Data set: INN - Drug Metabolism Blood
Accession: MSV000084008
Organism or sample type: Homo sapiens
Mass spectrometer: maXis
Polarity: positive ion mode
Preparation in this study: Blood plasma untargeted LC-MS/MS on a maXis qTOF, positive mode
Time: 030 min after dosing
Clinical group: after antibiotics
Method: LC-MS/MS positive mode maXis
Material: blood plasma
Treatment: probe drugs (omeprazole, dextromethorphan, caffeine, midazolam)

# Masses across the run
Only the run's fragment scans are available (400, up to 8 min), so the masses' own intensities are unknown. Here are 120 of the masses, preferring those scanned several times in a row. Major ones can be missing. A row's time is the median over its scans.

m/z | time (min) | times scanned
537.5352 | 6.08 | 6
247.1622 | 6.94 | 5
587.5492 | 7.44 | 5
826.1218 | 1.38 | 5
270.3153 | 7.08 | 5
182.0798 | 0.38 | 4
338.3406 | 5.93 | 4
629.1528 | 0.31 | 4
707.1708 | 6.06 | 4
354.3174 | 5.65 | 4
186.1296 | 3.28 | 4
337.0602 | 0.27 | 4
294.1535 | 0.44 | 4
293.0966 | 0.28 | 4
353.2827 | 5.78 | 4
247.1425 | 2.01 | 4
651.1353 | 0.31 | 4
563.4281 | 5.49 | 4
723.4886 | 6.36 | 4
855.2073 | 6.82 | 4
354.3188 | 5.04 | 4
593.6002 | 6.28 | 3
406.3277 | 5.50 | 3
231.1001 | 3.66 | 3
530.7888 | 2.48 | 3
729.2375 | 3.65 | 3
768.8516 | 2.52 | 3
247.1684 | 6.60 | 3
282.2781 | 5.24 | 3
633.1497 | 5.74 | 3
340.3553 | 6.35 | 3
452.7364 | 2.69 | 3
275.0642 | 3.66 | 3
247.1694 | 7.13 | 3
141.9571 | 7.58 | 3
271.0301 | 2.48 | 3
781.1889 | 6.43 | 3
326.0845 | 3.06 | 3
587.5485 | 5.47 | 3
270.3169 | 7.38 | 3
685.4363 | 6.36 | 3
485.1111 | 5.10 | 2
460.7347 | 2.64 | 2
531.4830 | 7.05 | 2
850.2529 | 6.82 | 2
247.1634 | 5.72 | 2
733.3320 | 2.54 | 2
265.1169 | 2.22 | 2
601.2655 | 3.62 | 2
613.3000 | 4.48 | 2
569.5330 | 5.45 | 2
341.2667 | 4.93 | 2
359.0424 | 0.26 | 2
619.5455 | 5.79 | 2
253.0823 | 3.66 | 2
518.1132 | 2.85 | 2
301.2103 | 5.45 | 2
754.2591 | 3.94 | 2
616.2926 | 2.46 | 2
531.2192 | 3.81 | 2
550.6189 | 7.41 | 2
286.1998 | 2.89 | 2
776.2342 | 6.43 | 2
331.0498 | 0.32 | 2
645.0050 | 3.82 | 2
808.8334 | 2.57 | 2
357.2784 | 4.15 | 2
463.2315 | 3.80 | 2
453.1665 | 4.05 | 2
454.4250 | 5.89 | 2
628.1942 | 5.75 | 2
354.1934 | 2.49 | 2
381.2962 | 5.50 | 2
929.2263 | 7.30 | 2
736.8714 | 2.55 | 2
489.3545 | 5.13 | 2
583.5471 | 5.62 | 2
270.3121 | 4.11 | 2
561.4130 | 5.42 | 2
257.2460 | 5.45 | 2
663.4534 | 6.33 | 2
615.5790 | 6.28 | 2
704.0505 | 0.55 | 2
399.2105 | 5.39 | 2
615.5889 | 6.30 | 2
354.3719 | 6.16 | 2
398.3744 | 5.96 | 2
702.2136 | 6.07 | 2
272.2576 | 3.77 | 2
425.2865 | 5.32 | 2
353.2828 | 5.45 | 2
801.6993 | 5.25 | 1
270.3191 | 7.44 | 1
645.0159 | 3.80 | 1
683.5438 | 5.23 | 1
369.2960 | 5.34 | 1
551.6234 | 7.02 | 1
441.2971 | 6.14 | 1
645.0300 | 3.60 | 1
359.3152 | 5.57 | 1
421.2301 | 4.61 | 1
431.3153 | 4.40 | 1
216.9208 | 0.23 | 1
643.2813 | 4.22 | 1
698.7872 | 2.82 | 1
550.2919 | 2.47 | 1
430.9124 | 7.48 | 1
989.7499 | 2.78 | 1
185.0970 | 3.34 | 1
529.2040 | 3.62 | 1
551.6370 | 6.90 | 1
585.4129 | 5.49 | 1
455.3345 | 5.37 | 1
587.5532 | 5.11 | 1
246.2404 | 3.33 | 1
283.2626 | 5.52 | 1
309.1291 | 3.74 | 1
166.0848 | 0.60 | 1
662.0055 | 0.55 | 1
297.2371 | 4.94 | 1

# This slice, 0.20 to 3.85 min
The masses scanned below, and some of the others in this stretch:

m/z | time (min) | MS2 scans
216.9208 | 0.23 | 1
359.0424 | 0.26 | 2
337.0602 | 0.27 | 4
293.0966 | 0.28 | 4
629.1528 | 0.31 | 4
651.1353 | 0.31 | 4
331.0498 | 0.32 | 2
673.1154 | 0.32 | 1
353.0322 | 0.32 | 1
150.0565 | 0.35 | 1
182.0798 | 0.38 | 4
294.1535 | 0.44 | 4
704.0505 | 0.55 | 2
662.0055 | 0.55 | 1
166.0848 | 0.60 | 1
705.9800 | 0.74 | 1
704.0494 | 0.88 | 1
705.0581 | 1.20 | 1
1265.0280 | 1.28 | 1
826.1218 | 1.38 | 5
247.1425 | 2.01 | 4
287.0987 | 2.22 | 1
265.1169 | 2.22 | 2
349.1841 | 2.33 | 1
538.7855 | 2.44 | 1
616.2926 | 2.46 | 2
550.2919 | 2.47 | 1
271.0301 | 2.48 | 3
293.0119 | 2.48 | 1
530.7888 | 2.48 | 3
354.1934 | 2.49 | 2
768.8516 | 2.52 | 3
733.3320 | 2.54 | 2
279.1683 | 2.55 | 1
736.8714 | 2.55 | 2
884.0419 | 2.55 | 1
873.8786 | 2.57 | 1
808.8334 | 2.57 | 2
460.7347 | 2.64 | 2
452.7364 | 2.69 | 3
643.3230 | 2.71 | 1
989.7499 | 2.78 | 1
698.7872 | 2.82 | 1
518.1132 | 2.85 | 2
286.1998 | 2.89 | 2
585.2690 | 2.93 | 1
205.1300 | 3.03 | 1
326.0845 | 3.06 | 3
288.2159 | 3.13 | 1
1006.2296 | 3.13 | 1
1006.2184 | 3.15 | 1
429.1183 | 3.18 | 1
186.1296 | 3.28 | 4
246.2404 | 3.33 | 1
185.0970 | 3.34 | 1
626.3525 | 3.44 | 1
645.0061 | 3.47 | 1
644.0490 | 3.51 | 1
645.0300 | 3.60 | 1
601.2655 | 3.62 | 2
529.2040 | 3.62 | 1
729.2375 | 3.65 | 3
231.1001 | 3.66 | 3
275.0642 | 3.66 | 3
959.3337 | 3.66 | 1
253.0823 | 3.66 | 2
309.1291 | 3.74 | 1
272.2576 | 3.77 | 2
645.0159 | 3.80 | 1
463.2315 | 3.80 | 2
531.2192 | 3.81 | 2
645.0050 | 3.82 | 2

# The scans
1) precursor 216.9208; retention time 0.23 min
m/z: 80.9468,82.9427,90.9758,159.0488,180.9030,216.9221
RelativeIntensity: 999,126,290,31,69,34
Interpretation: Probably not a sample metabolite as such: salt cluster ion, C2O2ClF3Na3+.

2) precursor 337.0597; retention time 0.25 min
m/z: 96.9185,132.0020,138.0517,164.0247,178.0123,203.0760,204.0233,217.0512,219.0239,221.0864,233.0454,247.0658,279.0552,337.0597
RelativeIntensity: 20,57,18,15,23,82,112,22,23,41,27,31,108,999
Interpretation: Formula candidates: C13H13N4O5S+ 0.19. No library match.

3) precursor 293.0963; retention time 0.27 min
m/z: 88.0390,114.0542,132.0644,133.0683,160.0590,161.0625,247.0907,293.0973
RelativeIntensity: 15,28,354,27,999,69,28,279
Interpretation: Neutral formula C10H16N2O8 ([M+H]+); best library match EDTA, SMILES O=C(O)CN(CCN(CC(=O)O)CC(=O)O)CC(=O)O.
Annotated peaks: 293.0973: precursor; 247.0907: C9H15N2O6+ (CH2O2 lost); 160.0590: C6H10NO4+; 132.0644: C5H10NO3+; 114.0542: C5H8NO2+; 88.0390: C3H6NO2+

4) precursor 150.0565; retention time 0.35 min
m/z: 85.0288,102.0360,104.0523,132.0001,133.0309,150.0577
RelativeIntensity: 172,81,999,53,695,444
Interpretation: Ion formula probably C5H12NO2S+.
Annotated peaks: 150.0577: precursor; 133.0309: C5H9O2S+ (NH3 lost); 104.0523: C4H10NS+ (CH2O2 lost); 102.0360: C4H8NS+ (CH4O2 lost); 85.0288: C4H5O2+
Possible structures for C5H11NO2S [M+H]+ (probability): Methionine, CSCCC(N)C(=O)O 12%; something else 88%

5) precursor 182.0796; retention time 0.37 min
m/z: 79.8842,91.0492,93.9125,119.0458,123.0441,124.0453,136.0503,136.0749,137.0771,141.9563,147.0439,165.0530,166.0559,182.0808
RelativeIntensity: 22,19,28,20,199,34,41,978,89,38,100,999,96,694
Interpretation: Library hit: Tyrosine; C9H11NO3; [M+H]+; NC(Cc1ccc(O)cc1)C(=O)O. Class: Carboxylic acids and derivatives.
Annotated peaks: 182.0808: precursor; 165.0530: C9H9O3+ (NH3 lost); 147.0439: C9H7O2+ (H2O + NH3 lost); 136.0749: C8H10NO+ (CH2O2 lost); 123.0441: C7H7O2+ (C2H5NO lost)

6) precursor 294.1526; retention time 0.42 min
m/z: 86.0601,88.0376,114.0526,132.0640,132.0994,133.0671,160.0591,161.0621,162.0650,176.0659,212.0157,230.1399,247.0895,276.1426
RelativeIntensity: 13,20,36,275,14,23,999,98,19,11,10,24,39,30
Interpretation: C12H24NO7+; most likely C12H23NO7 as [M+H]+. No structure assigned. Class: Carboxylic acids and derivatives.
Annotated peaks: 160.0591: C6H10NO4+; 132.0640: C5H10NO3+

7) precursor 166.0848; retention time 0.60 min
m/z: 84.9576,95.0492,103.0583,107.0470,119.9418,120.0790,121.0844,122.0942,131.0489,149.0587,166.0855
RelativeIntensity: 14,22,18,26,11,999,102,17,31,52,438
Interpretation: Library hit: Phenylalanine; C9H11NO2; [M+H]+; NC(Cc1ccccc1)C(=O)O.
Annotated peaks: 166.0855: precursor; 149.0587: C9H9O2+ (NH3 lost); 131.0489: C9H7O+ (H2O + NH3 lost); 120.0790: C8H10N+ (CH2O2 lost)

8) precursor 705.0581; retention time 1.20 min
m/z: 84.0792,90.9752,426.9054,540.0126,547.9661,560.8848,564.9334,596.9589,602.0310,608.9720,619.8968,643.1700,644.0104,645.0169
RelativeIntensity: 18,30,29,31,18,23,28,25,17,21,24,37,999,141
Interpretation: Level 4: C20H22FN4O21P | [M+H]+.

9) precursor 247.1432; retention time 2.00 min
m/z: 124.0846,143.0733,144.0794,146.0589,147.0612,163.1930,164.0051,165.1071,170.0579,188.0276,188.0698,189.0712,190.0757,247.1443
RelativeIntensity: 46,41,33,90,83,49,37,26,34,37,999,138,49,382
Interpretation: Composition C14H19N2O2+; not identified further. Class: Carboxylic acids and derivatives.
Annotated peaks: 247.1443: precursor; 188.0698: C11H10NO2+ (C3H9N lost); 146.0589: C9H8NO+

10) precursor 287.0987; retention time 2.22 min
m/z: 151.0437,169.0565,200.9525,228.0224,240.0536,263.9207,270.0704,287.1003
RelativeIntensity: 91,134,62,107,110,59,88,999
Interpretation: Ion formula probably C13H16N2NaO4+. A better scan would help confirm this.

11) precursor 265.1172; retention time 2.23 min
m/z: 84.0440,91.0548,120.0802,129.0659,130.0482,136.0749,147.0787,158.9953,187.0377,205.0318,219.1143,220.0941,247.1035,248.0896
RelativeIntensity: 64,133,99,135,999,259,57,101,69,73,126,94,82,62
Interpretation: Tentative: Phenylacetylglutamine (C13H16N2O4, [M+H]+), NC(=O)CCC(NC(=O)Cc1ccccc1)C(=O)O, or a close isomer. Class: Organic acids and derivatives / Carboxylic acids and derivatives.
Annotated peaks: 248.0896: C13H14NO4+ (NH3 lost); 147.0787: C10H11O+; 136.0749: C8H10NO+; 130.0482: C5H8NO3+; 129.0659: C5H9N2O2+; 91.0548: C7H7+; 84.0440: C4H6NO+

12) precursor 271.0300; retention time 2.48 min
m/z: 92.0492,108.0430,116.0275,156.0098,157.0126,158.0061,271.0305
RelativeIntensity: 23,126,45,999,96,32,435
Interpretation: Level 2: sulfamethizole | C9H10N4O2S2 | [M+H]+ | Cc1nnc(NS(=O)(=O)c2ccc(N)cc2)s1 Stereochemistry is not determined. (Benzenoids > Benzene and substituted derivatives).
Annotated peaks: 271.0305: precursor; 116.0275: C3H6N3S+; 92.0492: C6H6N+

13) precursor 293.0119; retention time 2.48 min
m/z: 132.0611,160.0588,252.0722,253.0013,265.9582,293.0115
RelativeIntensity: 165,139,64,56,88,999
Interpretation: Elutes with scan 12, and together they fit one molecule, C9H10N4O2S2, as [M+H]+ there and [M+Na]+ here. The ion is then C9H10N4NaO2S2+.

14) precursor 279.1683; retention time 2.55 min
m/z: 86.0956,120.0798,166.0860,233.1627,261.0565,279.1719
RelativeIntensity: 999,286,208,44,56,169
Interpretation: Likely H-Ile-Phe, CCC(C)C(N)C(=O)NC(Cc1ccccc1)C(=O)O or a close isomer (C15H22N2O3, [M+H]+). Class: Carboxylic acids and derivatives.
Annotated peaks: 279.1719: precursor; 233.1627: C14H21N2O+ (CH2O2 lost); 166.0860: C9H12NO2+; 120.0798: C8H10N+; 86.0956: C5H12N+
Possible structures for C15H22N2O3 [M+H]+ (probability): H-Ile-Phe, CCC(C)C(N)C(=O)NC(Cc1ccccc1)C(=O)O 36%; H-Leu-Phe-OH, CC(C)CC(N)C(=O)NC(Cc1ccccc1)C(=O)O 22%; something else 42%

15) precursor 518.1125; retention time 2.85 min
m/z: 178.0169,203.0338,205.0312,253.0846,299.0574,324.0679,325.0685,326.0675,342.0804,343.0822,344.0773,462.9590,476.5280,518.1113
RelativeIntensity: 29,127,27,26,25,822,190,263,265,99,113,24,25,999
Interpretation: Tentatively 1-hydroxymidazolam beta-glucuronide, O=C(O)C1OC(OCc2ncc3n2-c2ccc(Cl)cc2C(c2ccccc2F)=NC3)C(O)C(O)C1O or a related isomer (C24H21ClFN3O7, [M+H]+).
Annotated peaks: 518.1113: precursor; 342.0804: C18H14ClFN3O+

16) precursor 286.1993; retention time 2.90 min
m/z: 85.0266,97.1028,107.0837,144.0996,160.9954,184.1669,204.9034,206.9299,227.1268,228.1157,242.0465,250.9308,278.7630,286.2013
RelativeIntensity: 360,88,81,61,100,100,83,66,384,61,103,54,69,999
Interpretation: Composition C15H28NO4+; not identified further. Class: Fatty Acyls.
Annotated peaks: 286.2013: precursor; 227.1268: C12H19O4+ (C3H9N lost); 107.0837: C8H11+; 97.1028: C7H13+; 85.0266: C4H5O2+

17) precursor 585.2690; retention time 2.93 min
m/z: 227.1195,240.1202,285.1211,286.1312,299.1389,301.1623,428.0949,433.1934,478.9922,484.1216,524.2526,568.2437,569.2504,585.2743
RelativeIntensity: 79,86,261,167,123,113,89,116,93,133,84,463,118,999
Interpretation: Ion formula probably C33H37N4O6+. A better scan would help confirm this.
Annotated peaks: 585.2743: precursor; 568.2437: C33H34N3O6+ (NH3 lost); 524.2526: C32H34N3O4+ (CH3NO2 lost); 433.1934: C29H25N2O2+; 299.1389: C17H19N2O3+; 227.1195: C14H15N2O+
Possible structures for C33H36N4O6 [M+H]+ (probability): C=Cc1c(Cc2[nH]c(C=C3NC(=O)C(C)=C3CCC(=O)O)c(C)c2C=C)[nH]c(C=C2NC(=O)C(C)=C2CCC(=O)O)c1C 5%; C=CC1=C(C)C(=O)NC1=Cc1[nH]c(Cc2[nH]c(C=C3NC(=O)C(C)=C3C=C)c(C)c2CCC(=O)O)c(CCC(=O)O)c1C 5%; C=Cc1c(Cc2[nH]c(C=C3NC(=O)C(CCC(=O)O)=C3C)c(C)c2C=C)[nH]c(C=C2NC(=O)C(CCC(=O)O)=C2C)c1C 3%; something else 87%

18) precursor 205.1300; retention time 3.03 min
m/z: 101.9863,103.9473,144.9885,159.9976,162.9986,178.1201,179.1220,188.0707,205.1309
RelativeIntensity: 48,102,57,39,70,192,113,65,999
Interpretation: Ion formula probably C10H18N2NaO+. A better scan would help confirm this.

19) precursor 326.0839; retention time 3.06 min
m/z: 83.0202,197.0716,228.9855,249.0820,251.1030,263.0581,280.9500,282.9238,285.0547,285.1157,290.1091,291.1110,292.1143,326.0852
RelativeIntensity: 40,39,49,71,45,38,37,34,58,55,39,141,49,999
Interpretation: Composition C18H14ClFN3+; not identified further.

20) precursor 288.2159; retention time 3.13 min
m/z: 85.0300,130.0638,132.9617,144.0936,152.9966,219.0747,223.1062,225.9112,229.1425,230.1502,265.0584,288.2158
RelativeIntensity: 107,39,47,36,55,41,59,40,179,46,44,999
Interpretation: Composition C15H30NO4+; not identified further. Class: Fatty Acyls.
Annotated peaks: 288.2158: precursor; 229.1425: C12H21O4+ (C3H9N lost); 130.0638: C9H8N+; 85.0300: C4H5O2+

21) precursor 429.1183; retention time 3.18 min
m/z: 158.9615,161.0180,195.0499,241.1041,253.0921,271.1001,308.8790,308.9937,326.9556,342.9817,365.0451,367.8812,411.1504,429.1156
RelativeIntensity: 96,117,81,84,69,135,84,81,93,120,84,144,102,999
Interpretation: Ion formula probably C20H22NaO9+. A better scan would help confirm this.

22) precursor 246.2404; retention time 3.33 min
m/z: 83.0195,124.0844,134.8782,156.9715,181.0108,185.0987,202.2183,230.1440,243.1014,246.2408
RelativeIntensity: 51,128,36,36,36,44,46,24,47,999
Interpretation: Ion formula probably C14H32NO2+. A better scan would help confirm this.

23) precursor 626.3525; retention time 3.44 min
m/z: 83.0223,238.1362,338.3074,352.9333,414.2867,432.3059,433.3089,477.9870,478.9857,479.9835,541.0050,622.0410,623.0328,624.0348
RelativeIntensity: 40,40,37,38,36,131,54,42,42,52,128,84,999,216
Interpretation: Ion formula probably C32H52NO11+. A better scan would help confirm this. Much of the strong signal is not assigned to this ion.

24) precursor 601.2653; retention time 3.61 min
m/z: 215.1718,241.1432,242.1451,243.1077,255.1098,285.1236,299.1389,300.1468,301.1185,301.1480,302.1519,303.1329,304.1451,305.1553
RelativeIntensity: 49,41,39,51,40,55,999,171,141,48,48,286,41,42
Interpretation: C33H37N4O7+; most likely C33H36N4O7 as [M+H]+. No structure assigned. Class: Tetrapyrroles and derivatives.
Annotated peaks: 305.1553: C21H21O2+; 304.1451: C19H18N3O+; 301.1185: C16H17N2O4+; 299.1389: C17H19N2O3+; 285.1236: C16H17N2O3+; 255.1098: C10H15N4O4+; 243.1077: C9H15N4O4+

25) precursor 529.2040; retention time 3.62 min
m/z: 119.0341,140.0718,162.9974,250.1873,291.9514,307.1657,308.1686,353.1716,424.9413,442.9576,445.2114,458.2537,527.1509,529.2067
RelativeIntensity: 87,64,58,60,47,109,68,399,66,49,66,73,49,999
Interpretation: Ion formula probably C26H34NaO10+.

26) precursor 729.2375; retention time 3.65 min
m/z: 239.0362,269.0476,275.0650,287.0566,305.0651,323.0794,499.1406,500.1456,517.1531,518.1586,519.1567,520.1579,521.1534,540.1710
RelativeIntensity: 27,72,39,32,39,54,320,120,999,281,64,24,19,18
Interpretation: Formula candidates: C34H42NaO16+ 0.12. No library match.

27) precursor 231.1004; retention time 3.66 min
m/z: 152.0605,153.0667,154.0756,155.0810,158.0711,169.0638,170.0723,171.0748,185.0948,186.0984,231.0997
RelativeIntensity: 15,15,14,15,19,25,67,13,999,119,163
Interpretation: C14H15O3+; most likely C14H14O3 as [M+H]+. No structure assigned. Class: Naphthalenes.
Annotated peaks: 231.0997: precursor; 185.0948: C13H13O+ (CH2O2 lost)

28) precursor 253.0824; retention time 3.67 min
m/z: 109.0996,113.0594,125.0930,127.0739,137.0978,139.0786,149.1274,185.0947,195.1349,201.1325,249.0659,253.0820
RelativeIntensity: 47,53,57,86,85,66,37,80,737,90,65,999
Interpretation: Comes out with scan 27, and the two masses fit one molecule, C14H14O3, as [M+H]+ there and [M+Na]+ here. So this ion is probably C14H14NaO3+.

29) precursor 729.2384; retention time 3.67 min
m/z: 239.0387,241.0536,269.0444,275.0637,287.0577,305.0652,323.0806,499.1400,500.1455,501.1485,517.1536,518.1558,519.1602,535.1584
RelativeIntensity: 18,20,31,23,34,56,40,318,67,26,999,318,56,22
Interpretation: Formula candidates: C36H41O16+ 0.23. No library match.

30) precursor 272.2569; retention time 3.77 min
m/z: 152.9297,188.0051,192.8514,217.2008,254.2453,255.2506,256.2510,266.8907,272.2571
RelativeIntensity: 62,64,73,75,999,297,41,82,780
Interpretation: Composition C16H34NO2+; not identified further. A better scan would help confirm this.
Annotated peaks: 272.2571: precursor; 254.2453: C16H32NO+ (H2O lost)
Possible structures for C16H33NO2 [M+H]+ (probability): 3-dehydrohexadecasphinganine, CCCCCCCCCCCCCC(=O)C(N)CO 14%; something else 86%

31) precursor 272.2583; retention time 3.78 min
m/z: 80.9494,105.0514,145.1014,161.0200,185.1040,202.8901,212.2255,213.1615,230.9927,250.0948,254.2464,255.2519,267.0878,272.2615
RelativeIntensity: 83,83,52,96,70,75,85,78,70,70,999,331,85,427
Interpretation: Ion formula probably C16H34NO2+.
Annotated peaks: 272.2615: precursor; 254.2464: C16H32NO+ (H2O lost)
Possible structures for C16H33NO2 [M+H]+ (probability): 3-dehydrohexadecasphinganine, CCCCCCCCCCCCCC(=O)C(N)CO 11%; something else 89%

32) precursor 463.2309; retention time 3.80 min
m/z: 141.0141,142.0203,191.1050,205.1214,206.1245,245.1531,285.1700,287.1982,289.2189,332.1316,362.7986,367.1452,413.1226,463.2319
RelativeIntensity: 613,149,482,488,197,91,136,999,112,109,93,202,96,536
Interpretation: Ion formula probably C25H35O8+. A better scan would help confirm this.
Annotated peaks: 463.2319: precursor; 289.2189: C19H29O2+; 287.1982: C19H27O2+; 285.1700: C15H25O5+; 245.1531: C16H21O2+; 205.1214: C13H17O2+; 191.1050: C12H15O2+

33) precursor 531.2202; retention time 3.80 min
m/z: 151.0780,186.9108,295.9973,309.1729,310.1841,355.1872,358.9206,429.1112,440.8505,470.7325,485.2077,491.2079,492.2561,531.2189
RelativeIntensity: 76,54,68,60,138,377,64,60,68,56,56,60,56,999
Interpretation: Ion formula probably C26H36NaO10+.

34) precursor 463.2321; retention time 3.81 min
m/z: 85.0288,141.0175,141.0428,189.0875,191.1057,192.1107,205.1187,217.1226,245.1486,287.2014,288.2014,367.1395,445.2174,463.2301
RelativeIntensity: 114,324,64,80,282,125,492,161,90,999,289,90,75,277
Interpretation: Composition C25H35O8+; not identified further.
Annotated peaks: 463.2301: precursor; 445.2174: C25H33O7+ (H2O lost); 367.1395: C18H23O8+ (C7H12 lost); 287.2014: C19H27O2+; 217.1226: C14H17O2+; 191.1057: C12H15O2+; 141.0175: C6H5O4+; 85.0288: C4H5O2+

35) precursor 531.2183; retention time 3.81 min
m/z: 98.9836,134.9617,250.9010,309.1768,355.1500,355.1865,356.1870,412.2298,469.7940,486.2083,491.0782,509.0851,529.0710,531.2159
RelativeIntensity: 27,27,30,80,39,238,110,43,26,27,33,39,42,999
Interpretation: Composition C26H36NaO10+; not identified further. A better scan would help confirm this.
Annotated peaks: 531.2159: precursor; 355.1865: C20H28NaO4+

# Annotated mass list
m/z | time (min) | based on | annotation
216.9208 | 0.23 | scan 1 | probably a salt cluster ion
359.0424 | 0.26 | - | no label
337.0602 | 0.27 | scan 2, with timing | probably [M+2Na-H]+ of the molecule that gives 293.0966 (putatively EDTA), usually a lab contaminant
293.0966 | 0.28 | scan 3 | putatively EDTA, C10H16N2O8 [M+H]+, usually a lab contaminant
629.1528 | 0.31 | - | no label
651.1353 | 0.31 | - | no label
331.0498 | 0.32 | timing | probably [M+K]+ of the molecule that gives 293.0966 (putatively EDTA), usually a lab contaminant
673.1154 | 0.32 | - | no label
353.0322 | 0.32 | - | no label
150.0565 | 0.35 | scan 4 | tentatively C5H12NO2S+
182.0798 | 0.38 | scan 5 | putatively Tyrosine, C9H11NO3 [M+H]+
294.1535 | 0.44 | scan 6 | probably C12H23NO7 [M+H]+
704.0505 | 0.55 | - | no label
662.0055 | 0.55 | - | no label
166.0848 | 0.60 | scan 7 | putatively Phenylalanine, C9H11NO2 [M+H]+
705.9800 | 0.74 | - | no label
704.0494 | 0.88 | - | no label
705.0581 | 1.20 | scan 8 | probably C20H22FN4O21P [M+H]+
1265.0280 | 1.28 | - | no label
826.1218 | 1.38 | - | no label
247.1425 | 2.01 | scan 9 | C14H19N2O2+
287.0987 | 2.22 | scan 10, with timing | probably [M+Na]+ of the molecule that gives 265.1169 (tentatively Phenylacetylglutamine or an isomer)
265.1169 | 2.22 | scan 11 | tentatively Phenylacetylglutamine or an isomer, C13H16N2O4 [M+H]+
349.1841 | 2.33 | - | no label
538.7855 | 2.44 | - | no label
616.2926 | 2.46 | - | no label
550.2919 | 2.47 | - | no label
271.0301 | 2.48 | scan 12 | putatively sulfamethizole, C9H10N4O2S2 [M+H]+, often an added standard
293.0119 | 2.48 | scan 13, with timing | probably [M+Na]+ of the molecule that gives 271.0301 (putatively sulfamethizole), often an added standard
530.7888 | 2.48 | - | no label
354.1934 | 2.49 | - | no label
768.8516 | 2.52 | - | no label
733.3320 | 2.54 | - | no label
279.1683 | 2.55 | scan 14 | likely H-Ile-Phe or an isomer, C15H22N2O3 [M+H]+
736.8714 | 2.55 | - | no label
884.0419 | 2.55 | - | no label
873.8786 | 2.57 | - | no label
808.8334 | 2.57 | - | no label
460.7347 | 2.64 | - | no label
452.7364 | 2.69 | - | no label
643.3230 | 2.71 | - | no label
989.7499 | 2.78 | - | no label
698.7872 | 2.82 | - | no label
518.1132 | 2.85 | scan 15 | tentatively 1-hydroxymidazolam beta-glucuronide or an isomer, C24H21ClFN3O7 [M+H]+
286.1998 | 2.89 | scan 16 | C15H28NO4+
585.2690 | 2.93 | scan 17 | tentatively C33H37N4O6+
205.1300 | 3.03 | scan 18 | tentatively C10H18N2NaO+
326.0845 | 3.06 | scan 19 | probably C18H14ClFN3+
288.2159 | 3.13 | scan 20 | C15H30NO4+
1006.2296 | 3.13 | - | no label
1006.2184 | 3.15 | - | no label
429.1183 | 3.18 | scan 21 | tentatively C20H22NaO9+
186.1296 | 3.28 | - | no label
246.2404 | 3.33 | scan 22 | tentatively C14H32NO2+
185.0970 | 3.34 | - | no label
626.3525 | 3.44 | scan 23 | tentatively C32H52NO11+ (the spectrum may be mixed)
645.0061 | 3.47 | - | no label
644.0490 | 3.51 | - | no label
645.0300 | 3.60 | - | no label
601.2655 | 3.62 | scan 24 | probably C33H36N4O7 [M+H]+
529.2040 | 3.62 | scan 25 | tentatively C26H34NaO10+
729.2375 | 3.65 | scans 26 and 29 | no label
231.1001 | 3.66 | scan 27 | probably C14H14O3 [M+H]+
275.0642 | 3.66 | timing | probably [M+2Na-H]+ of the molecule that gives 231.1001 (C14H14O3)
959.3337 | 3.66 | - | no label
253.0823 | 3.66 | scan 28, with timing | probably [M+Na]+ of the molecule that gives 231.1001 (C14H14O3)
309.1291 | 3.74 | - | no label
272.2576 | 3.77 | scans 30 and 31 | probably C16H34NO2+
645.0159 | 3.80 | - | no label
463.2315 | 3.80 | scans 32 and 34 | tentatively C25H35O8+
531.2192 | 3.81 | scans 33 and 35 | tentatively C26H36NaO10+
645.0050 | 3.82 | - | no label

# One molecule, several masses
- At 0.28 min, 3 masses probably come from one molecule, putatively EDTA (C10H16N2O8), usually a lab contaminant: 293.0966 [M+H]+, 331.0498 [M+K]+ and 337.0602 [M+2Na-H]+.
- At 2.22 min, 2 masses probably come from one molecule, tentatively Phenylacetylglutamine or an isomer (C13H16N2O4): 265.1169 [M+H]+ and 287.0987 [M+Na]+.
- At 2.48 min, 2 masses probably come from one molecule, putatively sulfamethizole (C9H10N4O2S2), often an added standard: 271.0301 [M+H]+ and 293.0119 [M+Na]+.
- At 3.66 min, 3 masses probably come from one molecule, C14H14O3: 231.1001 [M+H]+, 253.0823 [M+Na]+ and 275.0642 [M+2Na-H]+.